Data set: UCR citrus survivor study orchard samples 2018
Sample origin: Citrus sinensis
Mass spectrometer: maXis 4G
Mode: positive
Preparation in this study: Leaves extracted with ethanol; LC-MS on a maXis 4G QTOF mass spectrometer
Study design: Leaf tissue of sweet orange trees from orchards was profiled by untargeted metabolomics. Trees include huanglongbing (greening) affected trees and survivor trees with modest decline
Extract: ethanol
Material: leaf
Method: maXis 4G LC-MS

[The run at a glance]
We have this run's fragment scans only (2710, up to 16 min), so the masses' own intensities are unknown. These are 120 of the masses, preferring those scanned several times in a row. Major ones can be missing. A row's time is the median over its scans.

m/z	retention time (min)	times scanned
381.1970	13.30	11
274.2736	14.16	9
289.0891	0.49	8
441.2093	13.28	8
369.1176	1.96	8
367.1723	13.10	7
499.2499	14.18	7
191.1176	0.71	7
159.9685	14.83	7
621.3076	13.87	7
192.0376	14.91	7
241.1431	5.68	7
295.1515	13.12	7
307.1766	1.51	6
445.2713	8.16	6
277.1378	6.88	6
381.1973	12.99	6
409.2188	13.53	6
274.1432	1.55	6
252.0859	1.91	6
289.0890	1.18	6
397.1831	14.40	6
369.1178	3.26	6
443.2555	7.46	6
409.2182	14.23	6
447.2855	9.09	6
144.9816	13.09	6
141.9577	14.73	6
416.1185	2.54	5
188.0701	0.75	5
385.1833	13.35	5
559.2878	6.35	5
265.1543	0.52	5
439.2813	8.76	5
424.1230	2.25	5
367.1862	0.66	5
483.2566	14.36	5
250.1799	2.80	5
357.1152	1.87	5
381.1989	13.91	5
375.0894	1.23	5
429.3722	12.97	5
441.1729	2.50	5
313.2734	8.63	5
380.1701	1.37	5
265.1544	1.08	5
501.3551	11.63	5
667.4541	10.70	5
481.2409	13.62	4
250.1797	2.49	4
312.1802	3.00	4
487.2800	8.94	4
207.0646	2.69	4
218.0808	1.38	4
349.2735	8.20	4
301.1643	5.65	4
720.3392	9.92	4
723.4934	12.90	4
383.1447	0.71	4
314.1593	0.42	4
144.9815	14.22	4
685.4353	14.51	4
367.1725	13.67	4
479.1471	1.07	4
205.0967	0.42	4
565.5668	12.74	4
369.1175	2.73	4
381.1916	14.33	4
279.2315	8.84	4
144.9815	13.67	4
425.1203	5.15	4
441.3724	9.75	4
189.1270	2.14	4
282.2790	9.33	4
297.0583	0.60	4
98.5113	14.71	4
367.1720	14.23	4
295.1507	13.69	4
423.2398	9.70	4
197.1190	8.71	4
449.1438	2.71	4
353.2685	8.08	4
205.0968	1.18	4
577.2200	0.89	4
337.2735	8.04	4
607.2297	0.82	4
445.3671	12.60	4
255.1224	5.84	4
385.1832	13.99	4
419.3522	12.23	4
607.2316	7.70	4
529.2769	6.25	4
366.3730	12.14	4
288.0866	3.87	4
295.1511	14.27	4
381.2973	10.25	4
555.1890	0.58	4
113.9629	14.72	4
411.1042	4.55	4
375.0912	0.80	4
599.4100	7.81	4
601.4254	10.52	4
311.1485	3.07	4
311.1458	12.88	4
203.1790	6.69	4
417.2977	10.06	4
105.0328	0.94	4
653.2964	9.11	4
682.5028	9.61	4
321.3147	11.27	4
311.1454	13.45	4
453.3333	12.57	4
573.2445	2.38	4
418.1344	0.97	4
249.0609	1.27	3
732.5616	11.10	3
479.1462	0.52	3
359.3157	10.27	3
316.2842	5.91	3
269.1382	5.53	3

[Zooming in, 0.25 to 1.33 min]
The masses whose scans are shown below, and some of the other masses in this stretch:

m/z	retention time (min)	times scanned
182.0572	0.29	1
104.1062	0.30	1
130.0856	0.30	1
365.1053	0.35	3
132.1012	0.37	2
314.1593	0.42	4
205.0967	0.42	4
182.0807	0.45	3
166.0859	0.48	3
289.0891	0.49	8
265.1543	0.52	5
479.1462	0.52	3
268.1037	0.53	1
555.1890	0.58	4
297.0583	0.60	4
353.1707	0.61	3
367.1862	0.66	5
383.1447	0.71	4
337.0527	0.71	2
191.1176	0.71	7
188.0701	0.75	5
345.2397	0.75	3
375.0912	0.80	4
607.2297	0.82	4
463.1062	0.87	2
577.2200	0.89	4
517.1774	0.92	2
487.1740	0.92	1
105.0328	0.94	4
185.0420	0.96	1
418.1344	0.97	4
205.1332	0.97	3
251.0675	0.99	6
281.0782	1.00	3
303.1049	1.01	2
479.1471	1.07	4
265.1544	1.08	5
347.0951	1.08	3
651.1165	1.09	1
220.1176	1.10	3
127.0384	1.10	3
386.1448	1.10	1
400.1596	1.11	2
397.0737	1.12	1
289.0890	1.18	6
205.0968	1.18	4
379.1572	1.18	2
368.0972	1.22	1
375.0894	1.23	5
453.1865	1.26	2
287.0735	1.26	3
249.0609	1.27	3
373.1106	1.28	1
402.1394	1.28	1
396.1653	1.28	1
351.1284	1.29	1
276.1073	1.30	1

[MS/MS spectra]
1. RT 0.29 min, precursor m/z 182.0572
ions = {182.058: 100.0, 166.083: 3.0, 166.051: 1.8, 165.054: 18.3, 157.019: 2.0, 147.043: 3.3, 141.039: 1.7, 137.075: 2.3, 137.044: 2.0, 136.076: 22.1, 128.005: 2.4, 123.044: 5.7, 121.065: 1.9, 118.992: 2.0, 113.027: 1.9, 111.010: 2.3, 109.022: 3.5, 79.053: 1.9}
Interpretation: Fragments with one fitting formula: 121.065 C8H9O+, 79.053 C6H7+.

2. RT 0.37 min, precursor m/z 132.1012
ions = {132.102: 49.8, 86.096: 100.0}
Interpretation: Tentatively Leucine, CC(C)CC(N)C(=O)O or a related isomer (C6H13NO2, [M+H]+). This scan alone may not settle the call.
Peak formulas, by exact mass: m/z 132.102 precursor | m/z 86.096 C5H12N+ (CH2O2 lost)

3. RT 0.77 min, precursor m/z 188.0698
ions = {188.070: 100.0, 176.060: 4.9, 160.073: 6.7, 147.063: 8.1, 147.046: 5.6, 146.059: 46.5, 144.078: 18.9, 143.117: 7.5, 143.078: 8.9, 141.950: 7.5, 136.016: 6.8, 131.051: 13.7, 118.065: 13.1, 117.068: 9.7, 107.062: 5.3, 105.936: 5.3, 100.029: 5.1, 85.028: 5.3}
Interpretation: Ion formula C11H10NO2+; adduct and structure open.

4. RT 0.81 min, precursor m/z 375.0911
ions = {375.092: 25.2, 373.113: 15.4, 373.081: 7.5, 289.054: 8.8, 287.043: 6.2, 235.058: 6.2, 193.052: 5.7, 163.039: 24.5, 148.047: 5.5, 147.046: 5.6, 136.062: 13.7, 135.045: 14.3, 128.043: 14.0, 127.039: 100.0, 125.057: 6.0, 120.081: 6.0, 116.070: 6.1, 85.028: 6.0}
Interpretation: Ion formula probably C15H19O11+. This scan alone may not settle the call.
Peak formulas, by exact mass: m/z 375.092 precursor | m/z 289.054 C11H13O9+ (C4H6O2 lost) | m/z 235.058 C12H11O5+ (C3H8O6 lost) | m/z 163.039 C9H7O3+ | m/z 127.039 C6H7O3+ | m/z 85.028 C4H5O2+

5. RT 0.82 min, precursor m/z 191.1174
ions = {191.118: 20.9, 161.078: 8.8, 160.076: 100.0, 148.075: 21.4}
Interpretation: [M+H]+ of C11H14N2O, probably N-Methylserotonin, CNCCc1c[nH]c2ccc(O)cc12.
Chance of each structure for C11H14N2O [M+H]+: 78% N-Methylserotonin, CNCCc1c[nH]c2ccc(O)cc12 | 22% not listed
Peak formulas, by exact mass: m/z 191.118 precursor | m/z 160.076 C10H10NO+ (CH5N lost) | m/z 148.075 C9H10NO+ (C2H5N lost)

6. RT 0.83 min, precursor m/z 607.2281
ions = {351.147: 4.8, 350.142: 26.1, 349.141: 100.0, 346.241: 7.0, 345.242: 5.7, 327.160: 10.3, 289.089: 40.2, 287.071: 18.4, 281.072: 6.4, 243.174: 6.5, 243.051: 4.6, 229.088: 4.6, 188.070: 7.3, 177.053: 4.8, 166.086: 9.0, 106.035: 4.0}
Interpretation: Ion C35H36NaO8+, likely [M+Na]+ of C35H36O8; structure open. This scan alone may not settle the call.
Peak formulas, by exact mass: m/z 287.071 C10H16NaO8+ | m/z 243.174 C17H23O+ | m/z 177.053 C10H9O3+

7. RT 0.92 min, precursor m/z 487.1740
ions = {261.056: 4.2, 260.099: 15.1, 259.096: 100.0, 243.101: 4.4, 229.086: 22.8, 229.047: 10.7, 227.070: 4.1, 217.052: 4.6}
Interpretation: Formula candidates: C21H31N2O9S+ 0.17.

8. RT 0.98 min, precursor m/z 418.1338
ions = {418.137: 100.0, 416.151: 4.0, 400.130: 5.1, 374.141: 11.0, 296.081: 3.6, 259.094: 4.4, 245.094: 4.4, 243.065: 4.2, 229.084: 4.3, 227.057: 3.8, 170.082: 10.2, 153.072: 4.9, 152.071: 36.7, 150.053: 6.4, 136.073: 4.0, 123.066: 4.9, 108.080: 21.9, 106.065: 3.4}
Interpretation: Fragments with one fitting formula: 152.071 C8H10NO2+, 108.080 C7H10N+, 106.065 C7H8N+.

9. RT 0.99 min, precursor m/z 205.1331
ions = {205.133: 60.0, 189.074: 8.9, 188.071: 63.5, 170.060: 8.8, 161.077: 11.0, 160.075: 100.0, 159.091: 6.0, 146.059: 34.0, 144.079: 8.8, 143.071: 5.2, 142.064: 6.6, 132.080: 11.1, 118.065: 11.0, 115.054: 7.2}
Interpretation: Ion C12H17N2O+, likely [M+H]+ of C12H16N2O; structure open.
Chance of each structure for C12H16N2O [M+H]+: 31% Psilocin, CN(C)CCc1c[nH]c2cccc(O)c12 | 3% Bufotenine, CN(C)CCc1c[nH]c2ccc(O)cc12 | 66% not listed
Peak formulas, by exact mass: m/z 205.133 precursor | m/z 160.075 C10H10NO+ (C2H7N lost) | m/z 159.091 C10H11N2+ (C2H6O lost) | m/z 146.059 C9H8NO+ (C3H9N lost) | m/z 142.064 C10H8N+ | m/z 132.080 C9H10N+ (C3H7NO lost) | m/z 118.065 C8H8N+ (C4H9NO lost) | m/z 115.054 C9H7+ (C3H10N2O lost)

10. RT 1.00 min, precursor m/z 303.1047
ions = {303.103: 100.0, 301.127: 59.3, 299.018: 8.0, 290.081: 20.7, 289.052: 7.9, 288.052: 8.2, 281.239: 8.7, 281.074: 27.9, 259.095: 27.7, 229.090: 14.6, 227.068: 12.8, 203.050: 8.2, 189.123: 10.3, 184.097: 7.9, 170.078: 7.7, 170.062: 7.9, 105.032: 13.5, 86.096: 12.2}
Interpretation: Fragments with one fitting formula: 86.096 C5H12N+. Often a marker: 86.096 (leucine or isoleucine immonium); isomers are possible.

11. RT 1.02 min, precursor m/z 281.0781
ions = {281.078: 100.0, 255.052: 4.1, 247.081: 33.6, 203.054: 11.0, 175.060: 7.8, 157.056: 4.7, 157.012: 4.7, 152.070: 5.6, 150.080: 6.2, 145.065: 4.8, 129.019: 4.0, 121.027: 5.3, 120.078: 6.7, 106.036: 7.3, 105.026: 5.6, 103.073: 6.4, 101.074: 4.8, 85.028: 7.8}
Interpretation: Ion formula probably C15H14NaO4+. This scan alone may not settle the call.

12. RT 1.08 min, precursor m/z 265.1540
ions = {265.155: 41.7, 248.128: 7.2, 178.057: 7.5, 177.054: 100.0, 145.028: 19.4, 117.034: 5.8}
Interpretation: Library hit: Feruloylputrescine; C14H20N2O3; [M+H]+; COc1cc(C=CC(=O)NCCCCN)ccc1O.
Peak formulas, by exact mass: m/z 265.155 precursor | m/z 248.128 C14H18NO3+ (NH3 lost) | m/z 177.054 C10H9O3+ feruloyl acylium | m/z 145.028 C9H5O2+ | m/z 117.034 C8H5O+ (C6H16N2O2 lost)

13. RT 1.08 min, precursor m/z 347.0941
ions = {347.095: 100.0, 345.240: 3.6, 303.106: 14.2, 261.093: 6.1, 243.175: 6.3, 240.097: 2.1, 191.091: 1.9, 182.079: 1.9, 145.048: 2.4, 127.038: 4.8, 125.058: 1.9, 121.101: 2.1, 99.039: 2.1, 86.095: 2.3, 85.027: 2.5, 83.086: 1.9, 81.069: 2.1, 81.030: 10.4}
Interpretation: Neutral losses: C3H2O3 to 261.093. Fragments with one fitting formula: 121.101 C9H13+, 85.027 C4H5O2+, 83.086 C6H11+, 81.069 C6H9+.

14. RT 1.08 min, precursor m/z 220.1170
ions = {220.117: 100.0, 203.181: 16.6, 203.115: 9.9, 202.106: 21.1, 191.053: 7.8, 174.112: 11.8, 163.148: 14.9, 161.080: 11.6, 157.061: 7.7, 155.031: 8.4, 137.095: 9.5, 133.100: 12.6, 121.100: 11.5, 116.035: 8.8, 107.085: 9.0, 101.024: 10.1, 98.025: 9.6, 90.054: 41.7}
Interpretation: Tentatively pantothenic acid, CC(C)(CO)C(O)C(=O)NCCC(=O)O (C9H17NO5, [M+H]+).

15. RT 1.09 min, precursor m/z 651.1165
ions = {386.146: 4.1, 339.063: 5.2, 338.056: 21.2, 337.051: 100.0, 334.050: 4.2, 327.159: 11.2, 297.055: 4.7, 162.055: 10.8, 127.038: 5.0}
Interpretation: Ion formula probably C26H28NaO18+.
Peak formulas, by exact mass: m/z 337.051 C13H14NaO9+ | m/z 327.159 C20H23O4+ | m/z 297.055 C11H14NaO8+ | m/z 127.038 C6H7O3+

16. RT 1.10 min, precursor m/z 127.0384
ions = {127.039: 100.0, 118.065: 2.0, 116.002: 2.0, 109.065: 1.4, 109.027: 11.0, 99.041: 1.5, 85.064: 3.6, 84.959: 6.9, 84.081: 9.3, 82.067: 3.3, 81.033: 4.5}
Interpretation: Neutral losses: H2O to 109.027, CH2O2 to 81.033.

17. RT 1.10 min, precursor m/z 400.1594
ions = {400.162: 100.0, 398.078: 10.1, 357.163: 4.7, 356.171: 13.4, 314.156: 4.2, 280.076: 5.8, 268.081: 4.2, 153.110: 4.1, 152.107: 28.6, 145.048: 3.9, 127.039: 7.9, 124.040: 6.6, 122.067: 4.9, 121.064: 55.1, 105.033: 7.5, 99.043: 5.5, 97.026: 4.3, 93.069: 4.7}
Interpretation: Fragments with one fitting formula: 152.107 C9H14NO+, 127.039 C6H7O3+, 93.069 C7H9+.

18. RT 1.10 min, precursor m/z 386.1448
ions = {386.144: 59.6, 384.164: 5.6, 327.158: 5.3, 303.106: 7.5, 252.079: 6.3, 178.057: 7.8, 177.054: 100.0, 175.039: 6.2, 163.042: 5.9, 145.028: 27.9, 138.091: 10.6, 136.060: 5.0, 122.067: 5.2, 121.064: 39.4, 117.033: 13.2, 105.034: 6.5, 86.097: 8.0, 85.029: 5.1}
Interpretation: Tentatively 3-O-Feruloylquinic acid, COc1cc(C=CC(=O)OC2CC(O)(C(=O)O)CC(O)C2O)ccc1O (C17H20O9, [M+NH4]+).
Chance of each structure for C17H20O9 [M+NH4]+: 58% 3-O-Feruloylquinic acid, COc1cc(C=CC(=O)OC2CC(O)(C(=O)O)CC(O)C2O)ccc1O | 5% 4-Feruloylquinic acid, COc1cc(C=CC(=O)OC2C(O)CC(O)(C(=O)O)CC2O)ccc1O | 3% COc1cc(C=CC(=O)OC2CC(O)(OC=O)CC(O)C2O)ccc1O | 34% not listed
Peak formulas, by exact mass: m/z 386.144 precursor | m/z 303.106 C13H19O8+ (C4H5NO lost) | m/z 177.054 C10H9O3+ | m/z 175.039 C10H7O3+ | m/z 145.028 C9H5O2+ | m/z 121.064 C8H9O+ | m/z 117.033 C8H5O+ | m/z 105.034 C7H5O+ | m/z 85.029 C4H5O2+

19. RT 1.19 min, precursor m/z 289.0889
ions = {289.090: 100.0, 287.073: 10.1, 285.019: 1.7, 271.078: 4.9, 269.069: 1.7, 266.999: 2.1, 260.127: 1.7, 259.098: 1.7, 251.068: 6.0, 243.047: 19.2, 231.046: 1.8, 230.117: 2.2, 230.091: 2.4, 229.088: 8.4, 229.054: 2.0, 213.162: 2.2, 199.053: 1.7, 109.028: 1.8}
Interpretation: Ion formula probably C10H18NaO8+.

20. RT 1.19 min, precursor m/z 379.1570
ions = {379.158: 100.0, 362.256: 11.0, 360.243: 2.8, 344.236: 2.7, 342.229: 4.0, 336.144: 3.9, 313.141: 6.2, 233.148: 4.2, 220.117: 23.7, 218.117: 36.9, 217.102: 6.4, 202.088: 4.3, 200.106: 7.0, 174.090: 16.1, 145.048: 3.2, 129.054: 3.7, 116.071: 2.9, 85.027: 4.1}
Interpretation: Fragments with one fitting formula: 116.071 C5H10NO2+.

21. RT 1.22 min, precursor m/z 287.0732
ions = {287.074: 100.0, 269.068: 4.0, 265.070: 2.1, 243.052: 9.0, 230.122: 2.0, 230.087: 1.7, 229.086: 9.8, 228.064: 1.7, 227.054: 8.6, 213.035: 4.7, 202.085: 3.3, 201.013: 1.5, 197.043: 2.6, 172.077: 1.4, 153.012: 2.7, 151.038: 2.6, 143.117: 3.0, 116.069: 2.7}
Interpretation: Fragments with one fitting formula: 116.069 C5H10NO2+.

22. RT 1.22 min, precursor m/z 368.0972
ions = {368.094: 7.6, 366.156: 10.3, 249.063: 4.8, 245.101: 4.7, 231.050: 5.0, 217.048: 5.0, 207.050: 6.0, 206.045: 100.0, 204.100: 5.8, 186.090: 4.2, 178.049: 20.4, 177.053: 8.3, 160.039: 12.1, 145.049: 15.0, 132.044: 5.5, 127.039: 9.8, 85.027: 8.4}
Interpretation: Ion formula C16H18NO9+; adduct and structure open.
Peak formulas, by exact mass: m/z 368.094 precursor | m/z 231.050 C9H11O7+ (C7H7NO2 lost) | m/z 217.048 C12H9O4+ (C4H9NO5 lost) | m/z 206.045 C10H8NO4+ (C6H10O5 lost) | m/z 186.090 C12H12NO+ (C4H6O8 lost) | m/z 178.049 C9H8NO3+ (C7H10O6 lost) | m/z 177.053 C10H9O3+ (C6H9NO6 lost) | m/z 160.039 C9H6NO2+ | m/z 145.049 C6H9O4+ | m/z 132.044 C8H6NO+ | m/z 127.039 C6H7O3+ | m/z 85.027 C4H5O2+

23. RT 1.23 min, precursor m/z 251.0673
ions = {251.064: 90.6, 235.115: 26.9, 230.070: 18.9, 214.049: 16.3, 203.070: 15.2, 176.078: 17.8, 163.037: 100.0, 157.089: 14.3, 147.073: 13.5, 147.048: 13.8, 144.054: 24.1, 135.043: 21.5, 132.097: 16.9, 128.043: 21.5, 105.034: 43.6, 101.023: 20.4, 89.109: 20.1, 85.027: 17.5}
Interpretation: Fragments with one fitting formula: 144.054 C8H6N3+, 101.023 C4H5O3+.

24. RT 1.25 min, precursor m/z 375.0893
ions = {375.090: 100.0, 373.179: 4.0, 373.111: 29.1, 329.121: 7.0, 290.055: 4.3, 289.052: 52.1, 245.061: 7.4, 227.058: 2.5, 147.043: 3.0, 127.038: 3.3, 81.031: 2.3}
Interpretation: Ion C13H20NaO11+, likely [M+Na]+ of C13H20O11; structure open.
Chance of each structure for C13H20O11 [M+Na]+: 15% CC(C)(OC1OC(COC(=O)CC(=O)O)C(O)C(O)C1O)C(=O)O (in silico) | 85% not listed
Peak formulas, by exact mass: m/z 375.090 precursor | m/z 289.052 C9H14NaO9+ (C4H6O2 lost) | m/z 245.061 C8H14NaO7+ (C5H6O4 lost) | m/z 147.043 C9H7O2+ | m/z 127.038 C6H7O3+ | m/z 81.031 C3H6NaO+

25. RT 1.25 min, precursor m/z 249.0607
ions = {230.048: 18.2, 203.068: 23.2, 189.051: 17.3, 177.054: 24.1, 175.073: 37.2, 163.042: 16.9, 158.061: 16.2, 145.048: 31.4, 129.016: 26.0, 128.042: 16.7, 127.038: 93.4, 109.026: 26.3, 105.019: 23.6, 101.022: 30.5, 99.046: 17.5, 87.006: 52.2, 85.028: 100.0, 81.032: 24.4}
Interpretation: Fragments with one fitting formula: 101.022 C4H5O3+, 87.006 C3H3O3+, 85.028 C4H5O2+.

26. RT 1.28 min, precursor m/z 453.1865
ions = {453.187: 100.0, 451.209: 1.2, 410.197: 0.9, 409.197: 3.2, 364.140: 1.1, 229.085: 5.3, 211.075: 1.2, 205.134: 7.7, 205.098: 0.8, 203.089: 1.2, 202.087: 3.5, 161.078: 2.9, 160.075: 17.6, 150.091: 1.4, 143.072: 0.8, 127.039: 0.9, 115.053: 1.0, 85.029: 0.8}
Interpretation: Ion C21H29N2O9+, likely [M+H]+ of C21H28N2O9; structure open.
Chance of each structure for C21H28N2O9 [M+H]+: 12% CN(C)CCc1c[nH]c2ccc(OC3OC(COC(=O)CC(=O)O)C(O)C(O)C3O)cc12 (in silico) | 6% CN(C)CCc1c[nH]c2cccc(OC3OC(COC(=O)CC(=O)O)C(O)C(O)C3O)c12 (in silico) | 82% not listed
Peak formulas, by exact mass: m/z 453.187 precursor | m/z 409.197 C20H29N2O7+ (CO2 lost) | m/z 229.085 C14H13O3+ | m/z 211.075 C14H11O2+ | m/z 205.134 C12H17N2O+ | m/z 202.087 C12H12NO2+ | m/z 160.075 C10H10NO+ | m/z 150.091 C9H12NO+ | m/z 127.039 C6H7O3+ | m/z 115.053 C9H7+ | m/z 85.029 C4H5O2+

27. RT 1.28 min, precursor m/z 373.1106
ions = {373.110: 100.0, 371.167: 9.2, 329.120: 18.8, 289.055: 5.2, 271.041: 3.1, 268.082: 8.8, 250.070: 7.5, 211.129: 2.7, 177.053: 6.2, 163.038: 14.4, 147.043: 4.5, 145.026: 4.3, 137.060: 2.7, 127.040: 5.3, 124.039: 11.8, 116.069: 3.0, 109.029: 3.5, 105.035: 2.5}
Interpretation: Ion formula probably C14H22NaO10+. This scan alone may not settle the call.

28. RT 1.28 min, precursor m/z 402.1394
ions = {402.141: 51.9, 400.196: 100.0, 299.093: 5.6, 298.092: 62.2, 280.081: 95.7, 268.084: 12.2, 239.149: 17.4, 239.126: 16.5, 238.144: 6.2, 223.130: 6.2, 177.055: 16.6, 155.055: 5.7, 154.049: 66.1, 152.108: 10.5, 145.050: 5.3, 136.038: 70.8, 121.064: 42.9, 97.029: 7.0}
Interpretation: Ion C17H24NO10+, likely [M+H]+ of C17H23NO10; structure open. This scan alone may not settle the call.
Chance of each structure for C17H23NO10 [M+H]+: 12% CC(C)(OC1OC(COC(=O)c2cc(N)ccc2O)C(O)C(O)C1O)C(=O)O (in silico) | 88% not listed
Peak formulas, by exact mass: m/z 402.141 precursor | m/z 298.092 C13H16NO7+ (C4H8O3 lost) | m/z 280.081 C13H14NO6+ (C4H10O4 lost) | m/z 239.149 C13H21NO3+• | m/z 239.126 C13H19O4+ (C4H5NO6 lost) | m/z 238.144 C13H20NO3+ (C4H4O7 lost) | m/z 177.055 C10H9O3+ | m/z 155.055 C4H11O6+ | m/z 154.049 C7H8NO3+ | m/z 145.050 C6H9O4+ | m/z 136.038 C7H6NO2+ | m/z 121.064 C8H9O+ | m/z 97.029 C5H5O2+

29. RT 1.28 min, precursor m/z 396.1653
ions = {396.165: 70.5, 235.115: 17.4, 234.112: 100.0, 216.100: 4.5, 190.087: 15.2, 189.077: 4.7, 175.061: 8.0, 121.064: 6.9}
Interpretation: Ion C19H26NO8+, likely [M+H]+ of C19H25NO8; structure open.
Chance of each structure for C19H25NO8 [M+H]+: 12% CC(O)Cc1cc(=O)c2cc(OC3OC(CO)C(O)C(O)C3O)ccc2n1C (in silico) | 88% not listed
Peak formulas, by exact mass: m/z 396.165 precursor | m/z 234.112 C13H16NO3+ (C6H10O5 lost) | m/z 216.100 C13H14NO2+ (C6H12O6 lost) | m/z 121.064 C8H9O+

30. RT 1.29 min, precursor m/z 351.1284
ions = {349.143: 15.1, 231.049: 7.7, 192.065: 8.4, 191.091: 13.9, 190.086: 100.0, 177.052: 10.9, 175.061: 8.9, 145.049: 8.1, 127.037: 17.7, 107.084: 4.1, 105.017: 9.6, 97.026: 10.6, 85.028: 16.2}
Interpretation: Ion formula probably C14H23O10+. This scan alone may not settle the call. Much of the strong signal is not assigned to this ion.

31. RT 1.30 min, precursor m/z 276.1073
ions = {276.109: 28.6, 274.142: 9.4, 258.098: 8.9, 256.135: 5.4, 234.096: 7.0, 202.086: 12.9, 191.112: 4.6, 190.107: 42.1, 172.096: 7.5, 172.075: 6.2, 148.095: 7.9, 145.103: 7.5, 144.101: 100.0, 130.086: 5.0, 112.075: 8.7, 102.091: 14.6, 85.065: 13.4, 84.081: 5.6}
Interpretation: Ion formula C11H18NO7+; adduct and structure open.
Peak formulas, by exact mass: m/z 276.109 precursor | m/z 234.096 C9H16NO6+ (C2H2O lost) | m/z 190.107 C8H16NO4+ (C3H2O3 lost) | m/z 172.096 C8H14NO3+ (C3H4O4 lost) | m/z 148.095 C6H14NO3+ (C5H4O4 lost) | m/z 144.101 C7H14NO2+ (C4H4O5 lost) | m/z 130.086 C6H12NO2+ (C5H6O5 lost) | m/z 112.075 C6H10NO+ (C5H8O6 lost) | m/z 102.091 C5H12NO+ (C6H6O6 lost) | m/z 85.065 C5H9O+ (C6H9NO6 lost) | m/z 84.081 C5H10N+ (C6H8O7 lost)

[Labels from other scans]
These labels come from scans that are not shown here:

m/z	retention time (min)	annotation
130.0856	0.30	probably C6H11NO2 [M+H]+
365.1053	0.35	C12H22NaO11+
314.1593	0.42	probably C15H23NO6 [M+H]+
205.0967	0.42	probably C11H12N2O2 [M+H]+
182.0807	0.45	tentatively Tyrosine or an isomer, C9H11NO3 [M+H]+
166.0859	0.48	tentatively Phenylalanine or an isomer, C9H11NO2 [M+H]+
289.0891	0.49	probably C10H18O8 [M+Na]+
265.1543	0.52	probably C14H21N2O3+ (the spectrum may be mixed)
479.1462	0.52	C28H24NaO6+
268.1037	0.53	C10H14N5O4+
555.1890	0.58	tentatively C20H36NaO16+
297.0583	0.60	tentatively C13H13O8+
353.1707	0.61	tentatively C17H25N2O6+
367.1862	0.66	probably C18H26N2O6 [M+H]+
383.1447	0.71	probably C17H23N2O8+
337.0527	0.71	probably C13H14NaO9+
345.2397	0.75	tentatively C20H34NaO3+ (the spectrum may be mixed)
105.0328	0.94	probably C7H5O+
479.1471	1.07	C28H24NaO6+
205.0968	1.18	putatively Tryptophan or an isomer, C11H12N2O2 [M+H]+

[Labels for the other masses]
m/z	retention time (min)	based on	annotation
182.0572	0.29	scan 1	no label
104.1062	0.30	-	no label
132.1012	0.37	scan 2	tentatively Leucine or an isomer, C6H13NO2 [M+H]+
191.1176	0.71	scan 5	likely N-Methylserotonin, C11H14N2O [M+H]+
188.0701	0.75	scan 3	probably C11H10NO2+
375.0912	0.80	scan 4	tentatively C15H19O11+
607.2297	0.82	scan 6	probably C35H36O8 [M+Na]+
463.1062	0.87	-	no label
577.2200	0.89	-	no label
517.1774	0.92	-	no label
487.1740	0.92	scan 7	no label
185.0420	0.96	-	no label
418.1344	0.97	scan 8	no label
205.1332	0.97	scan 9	probably C12H16N2O [M+H]+
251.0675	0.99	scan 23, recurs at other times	no label (perhaps background, or a peak's tail)
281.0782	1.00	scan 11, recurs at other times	tentatively C15H14NaO4+ (perhaps background, or a peak's tail)
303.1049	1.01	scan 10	no label
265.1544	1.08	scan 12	putatively Feruloylputrescine, C14H20N2O3 [M+H]+
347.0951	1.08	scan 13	no label
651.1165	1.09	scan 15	tentatively C26H28NaO18+
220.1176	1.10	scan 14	tentatively pantothenic acid, C9H17NO5 [M+H]+
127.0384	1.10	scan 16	no label
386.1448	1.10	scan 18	tentatively 3-O-Feruloylquinic acid, C17H20O9 [M+NH4]+
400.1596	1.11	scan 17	no label
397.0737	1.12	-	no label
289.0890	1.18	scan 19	tentatively C10H18NaO8+
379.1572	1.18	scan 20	no label
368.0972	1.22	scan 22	C16H18NO9+
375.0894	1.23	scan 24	probably C13H20O11 [M+Na]+
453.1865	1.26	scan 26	probably C21H28N2O9 [M+H]+
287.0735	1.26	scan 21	no label
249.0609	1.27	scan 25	no label
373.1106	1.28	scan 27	tentatively C14H22NaO10+
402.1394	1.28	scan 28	probably C17H23NO10 [M+H]+
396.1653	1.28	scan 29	probably C19H25NO8 [M+H]+
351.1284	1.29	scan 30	tentatively C14H23O10+ (the spectrum may be mixed)
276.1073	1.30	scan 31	C11H18NO7+